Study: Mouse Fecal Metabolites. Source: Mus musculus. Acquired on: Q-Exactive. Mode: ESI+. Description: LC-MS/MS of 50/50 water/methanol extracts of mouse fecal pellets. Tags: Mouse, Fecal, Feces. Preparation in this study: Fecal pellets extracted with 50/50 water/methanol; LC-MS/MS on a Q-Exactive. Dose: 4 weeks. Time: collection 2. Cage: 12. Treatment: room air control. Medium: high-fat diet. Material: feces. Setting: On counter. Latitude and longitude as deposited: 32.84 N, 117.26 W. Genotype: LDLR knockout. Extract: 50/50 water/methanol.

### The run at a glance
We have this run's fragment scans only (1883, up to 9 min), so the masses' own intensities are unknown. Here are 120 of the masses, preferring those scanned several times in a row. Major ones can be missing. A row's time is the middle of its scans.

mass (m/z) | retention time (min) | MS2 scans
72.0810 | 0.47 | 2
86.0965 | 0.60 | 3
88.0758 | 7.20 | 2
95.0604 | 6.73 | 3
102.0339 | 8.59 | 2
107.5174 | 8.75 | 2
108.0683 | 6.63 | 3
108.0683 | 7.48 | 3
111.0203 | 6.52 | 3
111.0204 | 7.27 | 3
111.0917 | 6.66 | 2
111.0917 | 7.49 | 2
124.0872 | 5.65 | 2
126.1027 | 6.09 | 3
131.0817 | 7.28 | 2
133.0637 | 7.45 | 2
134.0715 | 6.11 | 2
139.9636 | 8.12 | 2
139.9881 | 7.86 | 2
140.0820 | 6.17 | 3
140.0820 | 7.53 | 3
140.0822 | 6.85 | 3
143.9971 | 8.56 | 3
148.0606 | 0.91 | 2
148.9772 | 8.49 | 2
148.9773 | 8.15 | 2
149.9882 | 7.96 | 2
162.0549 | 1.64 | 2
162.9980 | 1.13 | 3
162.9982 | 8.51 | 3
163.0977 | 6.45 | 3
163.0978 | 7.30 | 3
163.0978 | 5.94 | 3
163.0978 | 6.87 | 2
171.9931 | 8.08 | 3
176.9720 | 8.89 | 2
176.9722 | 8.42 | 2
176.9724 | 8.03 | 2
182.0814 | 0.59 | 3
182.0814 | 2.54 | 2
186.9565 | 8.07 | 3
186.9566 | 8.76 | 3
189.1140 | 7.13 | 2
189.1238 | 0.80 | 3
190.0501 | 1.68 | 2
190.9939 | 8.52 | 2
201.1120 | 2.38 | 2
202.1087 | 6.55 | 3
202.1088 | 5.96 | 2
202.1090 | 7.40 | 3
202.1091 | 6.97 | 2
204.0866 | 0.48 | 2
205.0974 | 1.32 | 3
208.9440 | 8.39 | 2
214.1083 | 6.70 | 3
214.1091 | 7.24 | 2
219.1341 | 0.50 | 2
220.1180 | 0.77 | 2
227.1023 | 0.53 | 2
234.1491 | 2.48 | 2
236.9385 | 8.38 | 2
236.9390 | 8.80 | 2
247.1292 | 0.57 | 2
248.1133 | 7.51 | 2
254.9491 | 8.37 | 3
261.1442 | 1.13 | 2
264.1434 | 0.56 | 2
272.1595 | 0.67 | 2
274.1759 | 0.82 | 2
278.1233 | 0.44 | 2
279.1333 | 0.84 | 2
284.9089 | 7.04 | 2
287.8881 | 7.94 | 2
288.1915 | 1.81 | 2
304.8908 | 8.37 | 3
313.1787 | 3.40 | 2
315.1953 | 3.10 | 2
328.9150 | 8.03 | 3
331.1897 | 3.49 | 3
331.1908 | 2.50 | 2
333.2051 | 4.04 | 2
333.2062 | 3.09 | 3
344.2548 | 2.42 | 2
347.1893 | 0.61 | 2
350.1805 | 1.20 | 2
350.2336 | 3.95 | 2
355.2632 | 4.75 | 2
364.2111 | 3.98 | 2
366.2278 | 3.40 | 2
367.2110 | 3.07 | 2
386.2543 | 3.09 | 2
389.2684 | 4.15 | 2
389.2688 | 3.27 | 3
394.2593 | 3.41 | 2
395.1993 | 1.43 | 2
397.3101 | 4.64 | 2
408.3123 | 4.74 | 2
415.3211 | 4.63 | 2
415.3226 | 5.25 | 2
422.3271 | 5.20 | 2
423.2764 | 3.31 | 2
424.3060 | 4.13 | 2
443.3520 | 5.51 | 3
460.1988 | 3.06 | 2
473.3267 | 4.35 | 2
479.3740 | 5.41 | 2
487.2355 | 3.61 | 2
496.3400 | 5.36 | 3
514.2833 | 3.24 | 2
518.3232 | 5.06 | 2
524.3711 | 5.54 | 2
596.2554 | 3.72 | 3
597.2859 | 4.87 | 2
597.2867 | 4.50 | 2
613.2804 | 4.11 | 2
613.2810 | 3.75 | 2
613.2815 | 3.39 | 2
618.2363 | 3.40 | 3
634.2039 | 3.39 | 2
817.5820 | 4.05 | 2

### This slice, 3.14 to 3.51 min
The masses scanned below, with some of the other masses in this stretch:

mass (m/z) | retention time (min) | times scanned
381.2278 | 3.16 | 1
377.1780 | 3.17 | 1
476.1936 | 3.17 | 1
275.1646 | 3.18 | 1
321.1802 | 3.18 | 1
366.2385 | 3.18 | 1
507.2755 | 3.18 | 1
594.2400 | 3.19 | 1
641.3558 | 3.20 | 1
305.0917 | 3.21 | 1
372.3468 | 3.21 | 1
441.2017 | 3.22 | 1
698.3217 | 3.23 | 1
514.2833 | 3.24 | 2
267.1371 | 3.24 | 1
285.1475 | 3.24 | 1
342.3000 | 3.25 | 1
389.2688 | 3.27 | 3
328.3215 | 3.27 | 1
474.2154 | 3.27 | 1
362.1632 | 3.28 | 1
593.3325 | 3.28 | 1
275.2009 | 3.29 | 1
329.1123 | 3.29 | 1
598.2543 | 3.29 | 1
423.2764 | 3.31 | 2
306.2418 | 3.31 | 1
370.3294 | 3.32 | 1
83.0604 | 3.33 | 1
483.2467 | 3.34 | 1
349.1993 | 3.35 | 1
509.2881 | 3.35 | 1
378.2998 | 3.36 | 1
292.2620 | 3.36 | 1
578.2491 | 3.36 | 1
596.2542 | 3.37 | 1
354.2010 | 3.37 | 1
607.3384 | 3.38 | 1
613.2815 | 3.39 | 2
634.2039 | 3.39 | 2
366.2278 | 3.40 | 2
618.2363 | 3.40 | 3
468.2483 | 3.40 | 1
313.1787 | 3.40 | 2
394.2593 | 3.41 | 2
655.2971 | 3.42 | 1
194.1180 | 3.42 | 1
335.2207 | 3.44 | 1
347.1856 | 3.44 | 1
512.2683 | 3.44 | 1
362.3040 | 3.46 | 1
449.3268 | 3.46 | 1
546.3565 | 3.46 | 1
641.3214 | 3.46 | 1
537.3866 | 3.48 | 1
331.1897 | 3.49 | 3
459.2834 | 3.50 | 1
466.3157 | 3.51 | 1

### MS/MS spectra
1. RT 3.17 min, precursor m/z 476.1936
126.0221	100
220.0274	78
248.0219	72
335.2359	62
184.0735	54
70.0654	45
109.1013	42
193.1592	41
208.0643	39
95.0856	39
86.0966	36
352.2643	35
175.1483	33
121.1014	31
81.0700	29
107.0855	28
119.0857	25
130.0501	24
Fragments with one fitting formula: 130.0501 C5H8NO3+, 121.1014 C9H13+, 119.0857 C9H11+, 109.1013 C8H13+, 107.0855 C8H11+, 95.0856 C7H11+, 86.0966 C5H12N+, 81.0700 C6H9+, 70.0654 C4H8N+. Possible markers: 70.0654 (proline immonium). Tentative formulas, best first: C19H37NNaO7P2+ 0.08. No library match.

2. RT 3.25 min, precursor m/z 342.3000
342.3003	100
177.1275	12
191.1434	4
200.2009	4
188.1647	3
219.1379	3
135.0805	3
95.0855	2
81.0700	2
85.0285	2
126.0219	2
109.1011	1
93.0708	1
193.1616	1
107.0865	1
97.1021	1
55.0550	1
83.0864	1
Best ion formula, uncertain: C20H40NO3+.
Peak assignments:
55.0550 = C4H7+
81.0700 = C6H9+
83.0864 = C6H11+
85.0285 = C4H5O2+
93.0708 = C7H9+
95.0855 = C7H11+
97.1021 = C7H13+
107.0865 = C8H11+
109.1011 = C8H13+
135.0805 = C9H11O+
177.1275 = C12H17O+
188.1647 = C10H22NO2+
200.2009 = C12H26NO+
342.3003 = precursor

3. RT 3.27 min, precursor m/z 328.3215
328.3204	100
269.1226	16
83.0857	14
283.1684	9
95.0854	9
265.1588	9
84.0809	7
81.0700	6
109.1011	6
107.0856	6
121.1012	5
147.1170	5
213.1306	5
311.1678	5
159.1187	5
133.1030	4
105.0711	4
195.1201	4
Fragments with one fitting formula: 121.1012 C9H13+, 109.1011 C8H13+, 107.0856 C8H11+, 95.0854 C7H11+, 84.0809 C5H10N+, 83.0857 C6H11+, 81.0700 C6H9+. Possible markers: 84.0809 (lysine or pipecolate immonium). No formula scored well. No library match.

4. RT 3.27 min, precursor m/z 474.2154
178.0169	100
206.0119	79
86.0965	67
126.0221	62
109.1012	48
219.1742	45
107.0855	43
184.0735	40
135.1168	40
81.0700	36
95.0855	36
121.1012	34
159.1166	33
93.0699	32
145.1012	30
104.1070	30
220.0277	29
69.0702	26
Fragments with one fitting formula: 159.1166 C12H15+, 145.1012 C11H13+, 135.1168 C10H15+, 121.1012 C9H13+, 109.1012 C8H13+, 107.0855 C8H11+, 104.1070 C5H14NO+, 95.0855 C7H11+, 93.0699 C7H9+, 86.0965 C5H12N+, 81.0700 C6H9+, 69.0702 C5H9+. Possible markers: 104.1070 (choline). Tentative formulas, best first: C22H36NO8S+ 0.32. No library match.

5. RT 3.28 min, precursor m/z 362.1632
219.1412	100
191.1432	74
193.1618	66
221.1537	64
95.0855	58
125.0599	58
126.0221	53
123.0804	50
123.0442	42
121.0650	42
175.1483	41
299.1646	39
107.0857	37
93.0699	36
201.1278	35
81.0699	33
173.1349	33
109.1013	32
Best ion formula, uncertain: C16H28NO6S+. This ion alone may not settle the call.
Peak assignments:
81.0699 = C6H9+
93.0699 = C7H9+
95.0855 = C7H11+
107.0857 = C8H11+
109.1013 = C8H13+
121.0650 = C8H9O+
123.0442 = C7H7O2+
123.0804 = C8H11O+
125.0599 = C7H9O2+
126.0221 = C2H8NO3S+
173.1349 = C10H21S+
175.1483 = C13H19+
191.1432 = C13H19O+
201.1278 = C14H17O+
219.1412 = C11H23O2S+
221.1537 = C14H21O2+

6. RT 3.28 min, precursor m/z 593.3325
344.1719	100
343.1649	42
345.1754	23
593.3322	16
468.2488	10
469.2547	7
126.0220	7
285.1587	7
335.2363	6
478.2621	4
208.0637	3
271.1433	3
C33H45N4O6+; most likely C33H44N4O6 as [M+H]+. No structure assigned.
Ranked candidates for C33H44N4O6 [M+H]+:
0.16 CCC1=C(C)C(Cc2[nH]c(C=C3N=C(CC4NC(=O)C(C)C4CC)C(C)=C3CCC(=O)O)c(CCC(=O)O)c2C)NC1=O (in silico)
0.84 other
Peak assignments:
285.1587 = C17H21N2O2+
335.2363 = C24H31O+
343.1649 = C19H23N2O4+
344.1719 = C19H24N2O4+•
468.2488 = C26H34N3O5+
593.3322 = precursor

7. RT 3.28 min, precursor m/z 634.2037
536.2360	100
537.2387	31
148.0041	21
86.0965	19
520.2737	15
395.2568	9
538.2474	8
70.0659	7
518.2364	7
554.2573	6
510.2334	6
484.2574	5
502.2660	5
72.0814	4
Fragments with one fitting formula: 86.0965 C5H12N+, 70.0659 C4H8N+. Possible markers: 86.0965 (leucine or isoleucine immonium). No formula scored well. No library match.

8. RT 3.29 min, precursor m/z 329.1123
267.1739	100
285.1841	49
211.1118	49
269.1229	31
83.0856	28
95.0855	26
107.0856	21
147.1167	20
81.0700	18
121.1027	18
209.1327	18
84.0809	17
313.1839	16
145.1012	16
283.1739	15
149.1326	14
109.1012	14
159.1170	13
Best ion formula, uncertain: C17H17N2O5+. This scan alone may not settle the call.

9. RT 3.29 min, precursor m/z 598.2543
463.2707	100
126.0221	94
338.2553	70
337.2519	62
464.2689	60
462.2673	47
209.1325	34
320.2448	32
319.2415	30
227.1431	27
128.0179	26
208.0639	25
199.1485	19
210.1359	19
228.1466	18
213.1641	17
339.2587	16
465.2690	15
No formula scored well. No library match.

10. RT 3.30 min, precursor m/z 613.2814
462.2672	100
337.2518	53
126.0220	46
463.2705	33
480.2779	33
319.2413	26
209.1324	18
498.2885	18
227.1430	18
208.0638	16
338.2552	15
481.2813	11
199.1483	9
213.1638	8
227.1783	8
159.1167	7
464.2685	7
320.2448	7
Tentatively 3-Sulfocholyltaurine, CC(CCC(=O)NCCS(=O)(=O)O)C1CCC2C3C(O)CC4CC(OS(=O)(=O)O)CCC4(C)C3CC(O)C12C or a related isomer (C26H45NO10S2, [M+NH4]+).
Ranked candidates for C26H45NO10S2 [M+NH4]+:
0.28 3-Sulfocholyltaurine, CC(CCC(=O)NCCS(=O)(=O)O)C1CCC2C3C(O)CC4CC(OS(=O)(=O)O)CCC4(C)C3CC(O)C12C
0.14 CC(CCC(=O)NCCS(=O)(=O)O)C1CCC2C3C(OS(=O)(=O)O)CC4CC(O)CCC4(C)C3CC(O)C12C
0.03 CC(CCC(=O)NCCS(=O)(=O)O)C1CCC2C3C(O)CC4CC(O)CCC4(C)C3CC(OS(=O)(=O)O)C12C (in silico)
0.55 other
Peak assignments:
126.0220 = C2H8NO3S+
159.1167 = C12H15+
199.1483 = C15H19+
208.0638 = C7H14NO4S+
213.1638 = C16H21+
227.1430 = C16H19O+
227.1783 = C17H23+
462.2672 = C22H40NO9+
464.2685 = C22H42NO7S+
480.2779 = C22H42NO10+

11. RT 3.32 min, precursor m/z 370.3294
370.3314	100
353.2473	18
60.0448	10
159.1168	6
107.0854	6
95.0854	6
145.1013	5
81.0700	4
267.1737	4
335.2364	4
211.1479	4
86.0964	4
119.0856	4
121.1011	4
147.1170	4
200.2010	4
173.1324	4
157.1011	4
The ion is C22H44NO3+. This scan alone may not settle the call.
Peak assignments:
60.0448 = C2H6NO+
81.0700 = C6H9+
86.0964 = C5H12N+
95.0854 = C7H11+
107.0854 = C8H11+
119.0856 = C9H11+
121.1011 = C9H13+
145.1013 = C11H13+
147.1170 = C11H15+
157.1011 = C12H13+
159.1168 = C12H15+
173.1324 = C13H17+
200.2010 = C12H26NO+
370.3314 = precursor

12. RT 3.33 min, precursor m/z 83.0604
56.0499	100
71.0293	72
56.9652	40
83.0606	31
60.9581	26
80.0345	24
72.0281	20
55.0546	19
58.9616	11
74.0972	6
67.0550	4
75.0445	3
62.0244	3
The ion is C4H7N2+. This scan alone may not settle the call. Some main peaks are unassigned, so the spectrum may be mixed.

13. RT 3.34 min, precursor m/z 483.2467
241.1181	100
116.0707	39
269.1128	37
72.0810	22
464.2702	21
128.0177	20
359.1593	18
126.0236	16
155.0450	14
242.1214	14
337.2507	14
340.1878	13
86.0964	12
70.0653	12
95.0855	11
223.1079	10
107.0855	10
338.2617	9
Fragments with one fitting formula: 155.0450 C6H7N2O3+, 116.0707 C5H10NO2+, 107.0855 C8H11+, 95.0855 C7H11+, 86.0964 C5H12N+, 72.0810 C4H10N+, 70.0653 C4H8N+. No formula scored well. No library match.

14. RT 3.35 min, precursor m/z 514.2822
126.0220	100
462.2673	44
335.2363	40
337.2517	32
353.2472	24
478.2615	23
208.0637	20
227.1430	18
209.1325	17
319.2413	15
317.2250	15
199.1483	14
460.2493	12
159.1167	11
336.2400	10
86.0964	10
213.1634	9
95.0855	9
[M+H]+ of C26H43NO7S; best candidate, uncertain: 7-oxo-taurodeoxycholate, CC(CCC(=O)NCCS(=O)(=O)O)C1CCC2C3C(=O)CC4CC(O)CCC4(C)C3CC(O)C12C.
Ranked candidates for C26H43NO7S [M+H]+:
0.51 7-oxo-taurodeoxycholate, CC(CCC(=O)NCCS(=O)(=O)O)C1CCC2C3C(=O)CC4CC(O)CCC4(C)C3CC(O)C12C
0.49 other
Peak assignments:
86.0964 = C5H12N+
95.0855 = C7H11+
126.0220 = C2H8NO3S+
159.1167 = C12H15+
199.1483 = C15H19+
208.0637 = C7H14NO4S+
209.1325 = C16H17+
213.1634 = C16H21+
227.1430 = C16H19O+
317.2250 = C24H29+
319.2413 = C24H31+
335.2363 = C24H31O+
337.2517 = C24H33O+
353.2472 = C24H33O2+
478.2615 = C26H40NO5S+ loss of 2 H2O

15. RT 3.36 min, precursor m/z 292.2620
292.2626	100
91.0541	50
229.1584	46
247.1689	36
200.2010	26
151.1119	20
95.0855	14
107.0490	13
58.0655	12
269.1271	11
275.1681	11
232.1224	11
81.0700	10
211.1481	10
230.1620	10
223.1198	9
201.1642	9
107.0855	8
C19H34NO+; most likely C19H34NO as [M]+. No structure assigned.

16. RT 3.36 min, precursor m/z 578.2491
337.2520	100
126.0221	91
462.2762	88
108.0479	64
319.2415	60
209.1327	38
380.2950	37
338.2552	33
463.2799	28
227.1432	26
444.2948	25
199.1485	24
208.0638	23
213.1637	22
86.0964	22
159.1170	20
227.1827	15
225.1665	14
Best ion formula, uncertain: C26H44NO9S2+. This scan alone may not settle the call.
Ranked candidates:
0.15 3-Sulfocholyltaurine, CC(CCC(=O)NCCS(=O)(=O)O)C1CCC2C3C(O)CC4CC(OS(=O)(=O)O)CCC4(C)C3CC(O)C12C as [M+H-H2O]+
0.05 CC(CCC(=O)NCCS(=O)(=O)O)C1CCC2C3C(OS(=O)(=O)O)CC4CC(O)CCC4(C)C3CC(O)C12C as [M+H-H2O]+
0.05 CC(CCC(=O)NCCS(=O)(=O)O)C1CCC2C3C(O)C=C4CC(OS(=O)(=O)O)CCC4(C)C3CCC12C as [M+H]+
0.75 other
Peak assignments:
86.0964 = C5H12N+
108.0479 = C3H10NOS+
126.0221 = C2H8NO3S+
159.1170 = C12H15+
199.1485 = C15H19+
208.0638 = C7H14NO4S+
209.1327 = C16H17+
213.1637 = C16H21+
225.1665 = C14H25S+
227.1432 = C16H19O+
227.1827 = C14H27S+
319.2415 = C24H31+
337.2520 = C24H33O+
444.2948 = C23H42NO7+

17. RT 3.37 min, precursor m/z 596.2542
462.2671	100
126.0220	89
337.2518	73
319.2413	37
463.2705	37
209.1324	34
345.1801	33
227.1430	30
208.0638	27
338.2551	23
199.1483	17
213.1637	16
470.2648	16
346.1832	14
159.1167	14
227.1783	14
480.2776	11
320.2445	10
Elutes with scan 10, and the two masses fit one molecule, C26H45NO10S2, as [M+NH4]+ there and [M+H]+ here. Tentatively 3-Sulfocholyltaurine, CC(CCC(=O)NCCS(=O)(=O)O)C1CCC2C3C(O)CC4CC(OS(=O)(=O)O)CCC4(C)C3CC(O)C12C or a related isomer (C26H45NO10S2, [M+H]+). Class: Steroids and steroid derivatives.
Ranked candidates for C26H45NO10S2 [M+H]+:
0.40 3-Sulfocholyltaurine, CC(CCC(=O)NCCS(=O)(=O)O)C1CCC2C3C(O)CC4CC(OS(=O)(=O)O)CCC4(C)C3CC(O)C12C
0.13 CC(CCC(=O)NCCS(=O)(=O)O)C1CCC2C3C(OS(=O)(=O)O)CC4CC(O)CCC4(C)C3CC(O)C12C
0.06 CC(CCC(=O)NCCS(=O)(=O)O)C1CCC2C3C(OS(=O)(=O)O)C(O)C4CC(O)CCC4(C)C3CCC12C
0.41 other
Peak assignments:
126.0220 = C2H8NO3S+
159.1167 = C12H15+
199.1483 = C15H19+
208.0638 = C7H14NO4S+
209.1324 = C16H17+
213.1637 = C16H21+
227.1430 = C16H19O+
227.1783 = C17H23+
319.2413 = C24H31+
337.2518 = C24H33O+
462.2671 = C22H40NO9+
480.2776 = C22H42NO10+

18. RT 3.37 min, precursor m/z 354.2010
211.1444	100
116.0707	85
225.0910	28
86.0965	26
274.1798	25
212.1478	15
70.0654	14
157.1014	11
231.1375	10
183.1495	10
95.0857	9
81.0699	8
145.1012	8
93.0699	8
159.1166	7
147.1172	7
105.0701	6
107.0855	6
C17H28N3O5+; most likely C17H27N3O5 as [M+H]+. No structure assigned.
Peak assignments:
70.0654 = C4H8N+
81.0699 = C6H9+
86.0965 = C5H12N+
93.0699 = C7H9+
95.0857 = C7H11+
105.0701 = C8H9+
107.0855 = C8H11+
116.0707 = C5H10NO2+
145.1012 = C11H13+
147.1172 = C11H15+
157.1014 = C12H13+
159.1166 = C12H15+
183.1495 = C10H19N2O+
211.1444 = C11H19N2O2+
225.0910 = C15H13O2+
231.1375 = C15H19O2+

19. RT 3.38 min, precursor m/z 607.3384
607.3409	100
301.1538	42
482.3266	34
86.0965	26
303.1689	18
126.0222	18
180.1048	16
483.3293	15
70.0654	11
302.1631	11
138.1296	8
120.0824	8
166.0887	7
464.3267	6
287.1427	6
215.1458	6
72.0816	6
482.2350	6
Fragments with one fitting formula: 86.0965 C5H12N+, 72.0816 C4H10N+, 70.0654 C4H8N+. Possible markers: 70.0654 (proline immonium). No formula scored well. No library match.

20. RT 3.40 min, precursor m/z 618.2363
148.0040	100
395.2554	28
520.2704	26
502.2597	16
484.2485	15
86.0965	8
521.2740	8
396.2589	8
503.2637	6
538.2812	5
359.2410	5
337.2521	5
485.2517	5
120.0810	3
Comes out with scan 10, and together they fit one molecule, C26H45NO10S2, as [M+NH4]+ there and [M+Na]+ here. Tentatively 3-Sulfocholyltaurine, CC(CCC(=O)NCCS(=O)(=O)O)C1CCC2C3C(O)CC4CC(OS(=O)(=O)O)CCC4(C)C3CC(O)C12C or a related isomer (C26H45NO10S2, [M+Na]+). Class: Steroids and steroid derivatives.
Ranked candidates for C26H45NO10S2 [M+Na]+:
0.14 3-Sulfocholyltaurine, CC(CCC(=O)NCCS(=O)(=O)O)C1CCC2C3C(O)CC4CC(OS(=O)(=O)O)CCC4(C)C3CC(O)C12C
0.09 CC(CCC(=O)NCCS(=O)(=O)O)C1CCC2C3C(OS(=O)(=O)O)CC4CC(O)CCC4(C)C3CC(O)C12C
0.07 CC(CCC(=O)NCCS(=O)(=O)O)C1CCC2C3C(OS(=O)(=O)O)C(O)C4CC(O)CCC4(C)C3CCC12C
0.70 other
Peak assignments:
86.0965 = C5H12N+
520.2704 = C26H43NNaO6S+ loss of H2O4S
538.2812 = C26H45NNaO7S+ loss of SO3

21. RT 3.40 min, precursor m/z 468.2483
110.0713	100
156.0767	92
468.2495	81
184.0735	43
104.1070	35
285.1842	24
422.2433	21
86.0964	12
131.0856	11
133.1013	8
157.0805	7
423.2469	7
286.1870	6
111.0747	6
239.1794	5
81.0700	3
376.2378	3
Level 4: C26H33N3O5 | [M+H]+.
Peak assignments:
86.0964 = C5H12N+
104.1070 = C5H14NO+
110.0713 = C5H8N3+
131.0856 = C10H11+
133.1013 = C10H13+
156.0767 = C6H10N3O2+
239.1794 = C18H23+
285.1842 = C19H25O2+
422.2433 = C25H32N3O3+ loss of CH2O2
468.2495 = precursor

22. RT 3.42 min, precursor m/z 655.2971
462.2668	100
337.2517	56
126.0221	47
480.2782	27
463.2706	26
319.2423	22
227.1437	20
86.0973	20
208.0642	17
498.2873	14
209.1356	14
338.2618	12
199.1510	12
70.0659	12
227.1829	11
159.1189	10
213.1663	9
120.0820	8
C28H51N2O11S2+; most likely C28H47NO11S2 as [M+NH4]+. No structure assigned.
Peak assignments:
70.0659 = C4H8N+
86.0973 = C5H12N+
126.0221 = C2H8NO3S+
199.1510 = C12H23S+
208.0642 = C7H14NO4S+
209.1356 = C13H21S+
213.1663 = C13H25S+
227.1437 = C16H19O+
227.1829 = C14H27S+
462.2668 = C26H40NO4S+
498.2873 = C26H44NO6S+

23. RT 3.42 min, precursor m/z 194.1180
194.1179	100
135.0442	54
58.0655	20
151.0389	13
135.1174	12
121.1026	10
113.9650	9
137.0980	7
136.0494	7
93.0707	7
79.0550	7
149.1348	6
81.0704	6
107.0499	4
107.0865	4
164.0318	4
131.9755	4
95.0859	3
C11H16NO2+; most likely C11H15NO2 as [M+H]+. No structure assigned.
Peak assignments:
58.0655 = C3H8N+
79.0550 = C6H7+
81.0704 = C6H9+
93.0707 = C7H9+
95.0859 = C7H11+ loss of C4H5NO2
107.0499 = C7H7O+ loss of C4H9NO
107.0865 = C8H11+ loss of C3H5NO2
135.0442 = C8H7O2+ loss of C3H9N
135.1174 = C10H15+ loss of CHNO2
194.1179 = precursor

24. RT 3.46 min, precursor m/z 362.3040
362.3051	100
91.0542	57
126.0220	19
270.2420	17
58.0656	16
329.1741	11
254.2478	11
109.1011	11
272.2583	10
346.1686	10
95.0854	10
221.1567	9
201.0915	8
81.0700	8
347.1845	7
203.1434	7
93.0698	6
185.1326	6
C23H40NO2+; most likely C23H40NO2 as [M]+. No structure assigned. This scan alone may not settle the call.
Ranked candidates for C23H40NO2 [M]+:
0.33 C[N+](C)(CCCCCCCCCCCCCC(=O)O)Cc1ccccc1
0.67 other
Peak assignments:
58.0656 = C3H8N+
81.0700 = C6H9+
91.0542 = C7H7+
93.0698 = C7H9+
95.0854 = C7H11+
109.1011 = C8H13+
185.1326 = C14H17+
203.1434 = C14H19O+
254.2478 = C16H32NO+
270.2420 = C16H32NO2+ loss of C7H8
272.2583 = C16H34NO2+ loss of C7H6
362.3051 = precursor

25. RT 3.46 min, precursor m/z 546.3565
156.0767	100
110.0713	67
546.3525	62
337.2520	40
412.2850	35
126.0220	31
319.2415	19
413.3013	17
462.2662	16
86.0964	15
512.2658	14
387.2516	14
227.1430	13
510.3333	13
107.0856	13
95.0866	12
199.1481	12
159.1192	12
Tentatively His-CA, CC(CCC(=O)NC(Cc1cnc[nH]1)C(=O)O)C1CCC2C3C(O)CC4CC(O)CCC4(C)C3CC(O)C12C or a related isomer (C30H47N3O6, [M+H]+).
Peak assignments:
86.0964 = C5H12N+
95.0866 = C7H11+
107.0856 = C8H11+
110.0713 = C5H8N3+
156.0767 = C6H10N3O2+
199.1481 = C15H19+
227.1430 = C16H19O+
319.2415 = C24H31+
337.2520 = C24H33O+
412.2850 = C26H38NO3+
413.3013 = C22H41N2O5+
510.3333 = C30H44N3O4+ loss of 2 H2O
546.3525 = precursor

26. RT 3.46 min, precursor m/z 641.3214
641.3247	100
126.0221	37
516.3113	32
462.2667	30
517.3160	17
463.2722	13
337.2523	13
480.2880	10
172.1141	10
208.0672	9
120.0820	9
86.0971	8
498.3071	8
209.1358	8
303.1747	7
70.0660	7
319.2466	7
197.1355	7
Fragments with one fitting formula: 86.0971 C5H12N+, 70.0660 C4H8N+. Possible markers: 86.0971 (leucine or isoleucine immonium), 70.0660 (proline immonium). No formula scored well. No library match.

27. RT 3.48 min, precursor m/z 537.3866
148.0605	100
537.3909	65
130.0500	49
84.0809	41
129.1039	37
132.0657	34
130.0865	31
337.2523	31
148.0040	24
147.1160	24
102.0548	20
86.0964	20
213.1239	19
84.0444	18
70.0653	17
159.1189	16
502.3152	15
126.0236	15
C30H53N2O6+; most likely C30H52N2O6 as [M+H]+. No structure assigned. This scan alone may not settle the call.
Ranked candidates for C30H52N2O6 [M+H]+:
0.06 Lys-CA, CC(CCC(=O)NC(CCCCN)C(=O)O)C1CCC2C3C(O)CC4CC(O)CCC4(C)C3CC(O)C12C
0.04 Lys-bMCA, CC(CCC(=O)NC(CCCCN)C(=O)O)C1CCC2C3C(O)C(O)C4CC(O)CCC4(C)C3CCC12C (in silico)
0.90 other
Peak assignments:
70.0653 = C4H8N+
84.0444 = C4H6NO+
84.0809 = C5H10N+
86.0964 = C5H12N+
102.0548 = C4H8NO2+
130.0500 = C5H8NO3+
130.0865 = C6H12NO2+
132.0657 = C5H10NO3+
147.1160 = C11H15+
148.0605 = C5H10NO4+
213.1239 = C10H17N2O3+
537.3909 = precursor

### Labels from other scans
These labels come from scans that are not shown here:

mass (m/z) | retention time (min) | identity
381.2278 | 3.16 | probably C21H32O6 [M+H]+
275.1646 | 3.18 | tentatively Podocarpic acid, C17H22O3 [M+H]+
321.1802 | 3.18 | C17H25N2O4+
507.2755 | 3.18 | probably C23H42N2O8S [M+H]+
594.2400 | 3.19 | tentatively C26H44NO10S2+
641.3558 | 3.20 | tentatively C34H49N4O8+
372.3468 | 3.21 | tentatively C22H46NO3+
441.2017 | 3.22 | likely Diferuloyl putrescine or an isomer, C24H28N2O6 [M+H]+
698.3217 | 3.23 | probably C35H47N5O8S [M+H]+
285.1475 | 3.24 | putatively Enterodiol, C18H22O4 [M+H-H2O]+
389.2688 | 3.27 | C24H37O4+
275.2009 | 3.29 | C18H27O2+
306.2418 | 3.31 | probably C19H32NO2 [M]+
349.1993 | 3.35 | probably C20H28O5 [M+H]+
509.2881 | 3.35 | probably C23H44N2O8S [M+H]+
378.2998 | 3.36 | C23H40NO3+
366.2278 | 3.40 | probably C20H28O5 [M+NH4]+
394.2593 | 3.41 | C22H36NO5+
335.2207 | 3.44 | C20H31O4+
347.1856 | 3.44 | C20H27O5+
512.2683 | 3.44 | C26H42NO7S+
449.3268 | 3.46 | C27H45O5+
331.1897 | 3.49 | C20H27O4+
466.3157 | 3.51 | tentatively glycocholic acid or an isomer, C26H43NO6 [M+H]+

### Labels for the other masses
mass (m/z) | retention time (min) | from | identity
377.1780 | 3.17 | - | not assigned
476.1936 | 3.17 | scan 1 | not assigned
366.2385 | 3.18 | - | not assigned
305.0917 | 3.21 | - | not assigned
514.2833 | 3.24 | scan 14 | tentatively 7-oxo-taurodeoxycholate, C26H43NO7S [M+H]+
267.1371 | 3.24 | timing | probably [M+H-2H2O]+ of the molecule that gives 285.1475 (putatively Enterodiol)
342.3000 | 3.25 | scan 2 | tentatively C20H40NO3+
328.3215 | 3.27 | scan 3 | not assigned
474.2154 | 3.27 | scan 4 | not assigned
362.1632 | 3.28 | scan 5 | tentatively C16H28NO6S+
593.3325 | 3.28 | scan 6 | probably C33H44N4O6 [M+H]+
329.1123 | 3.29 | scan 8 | tentatively C17H17N2O5+
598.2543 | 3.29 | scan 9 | not assigned
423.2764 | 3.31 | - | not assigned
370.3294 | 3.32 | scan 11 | probably C22H44NO3+
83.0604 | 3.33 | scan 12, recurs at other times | probably C4H7N2+ (the spectrum may be mixed) (perhaps background, or a peak's tail)
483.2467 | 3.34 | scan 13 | not assigned
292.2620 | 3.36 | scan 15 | probably C19H34NO [M]+
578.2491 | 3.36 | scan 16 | tentatively C26H44NO9S2+
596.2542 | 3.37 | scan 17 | tentatively 3-Sulfocholyltaurine or an isomer, C26H45NO10S2 [M+H]+
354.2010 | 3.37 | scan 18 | probably C17H27N3O5 [M+H]+
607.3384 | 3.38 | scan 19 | not assigned
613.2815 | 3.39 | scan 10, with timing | probably [M+NH4]+ of the molecule that gives 596.2542 (tentatively 3-Sulfocholyltaurine or an isomer)
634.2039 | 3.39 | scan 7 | not assigned
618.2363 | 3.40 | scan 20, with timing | probably [M+Na]+ of the molecule that gives 596.2542 (tentatively 3-Sulfocholyltaurine or an isomer)
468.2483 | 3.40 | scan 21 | probably C26H33N3O5 [M+H]+
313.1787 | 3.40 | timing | probably [M+H-2H2O]+ of the molecule that gives 349.1993 (C20H28O5)
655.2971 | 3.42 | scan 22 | probably C28H47NO11S2 [M+NH4]+
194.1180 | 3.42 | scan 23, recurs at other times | probably C11H15NO2 [M+H]+ (perhaps background, or a peak's tail)
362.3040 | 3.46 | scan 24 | probably C23H40NO2 [M]+
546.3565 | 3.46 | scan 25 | tentatively His-CA or an isomer, C30H47N3O6 [M+H]+
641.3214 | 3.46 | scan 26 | not assigned
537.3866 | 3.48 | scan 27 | probably C30H52N2O6 [M+H]+
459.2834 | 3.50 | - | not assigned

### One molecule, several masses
- At 3.24 min, 2 masses probably come from one molecule, putatively Enterodiol (C18H22O4): 285.1475 [M+H-H2O]+ and 267.1371 [M+H-2H2O]+.
- At 3.35 min, 2 masses probably come from one molecule, C20H28O5: 349.1993 [M+H]+ and 313.1787 [M+H-2H2O]+.
- At 3.37 min, 3 masses probably come from one molecule, tentatively 3-Sulfocholyltaurine or an isomer (C26H45NO10S2): 596.2542 [M+H]+, 618.2363 [M+Na]+ and 613.2815 [M+NH4]+.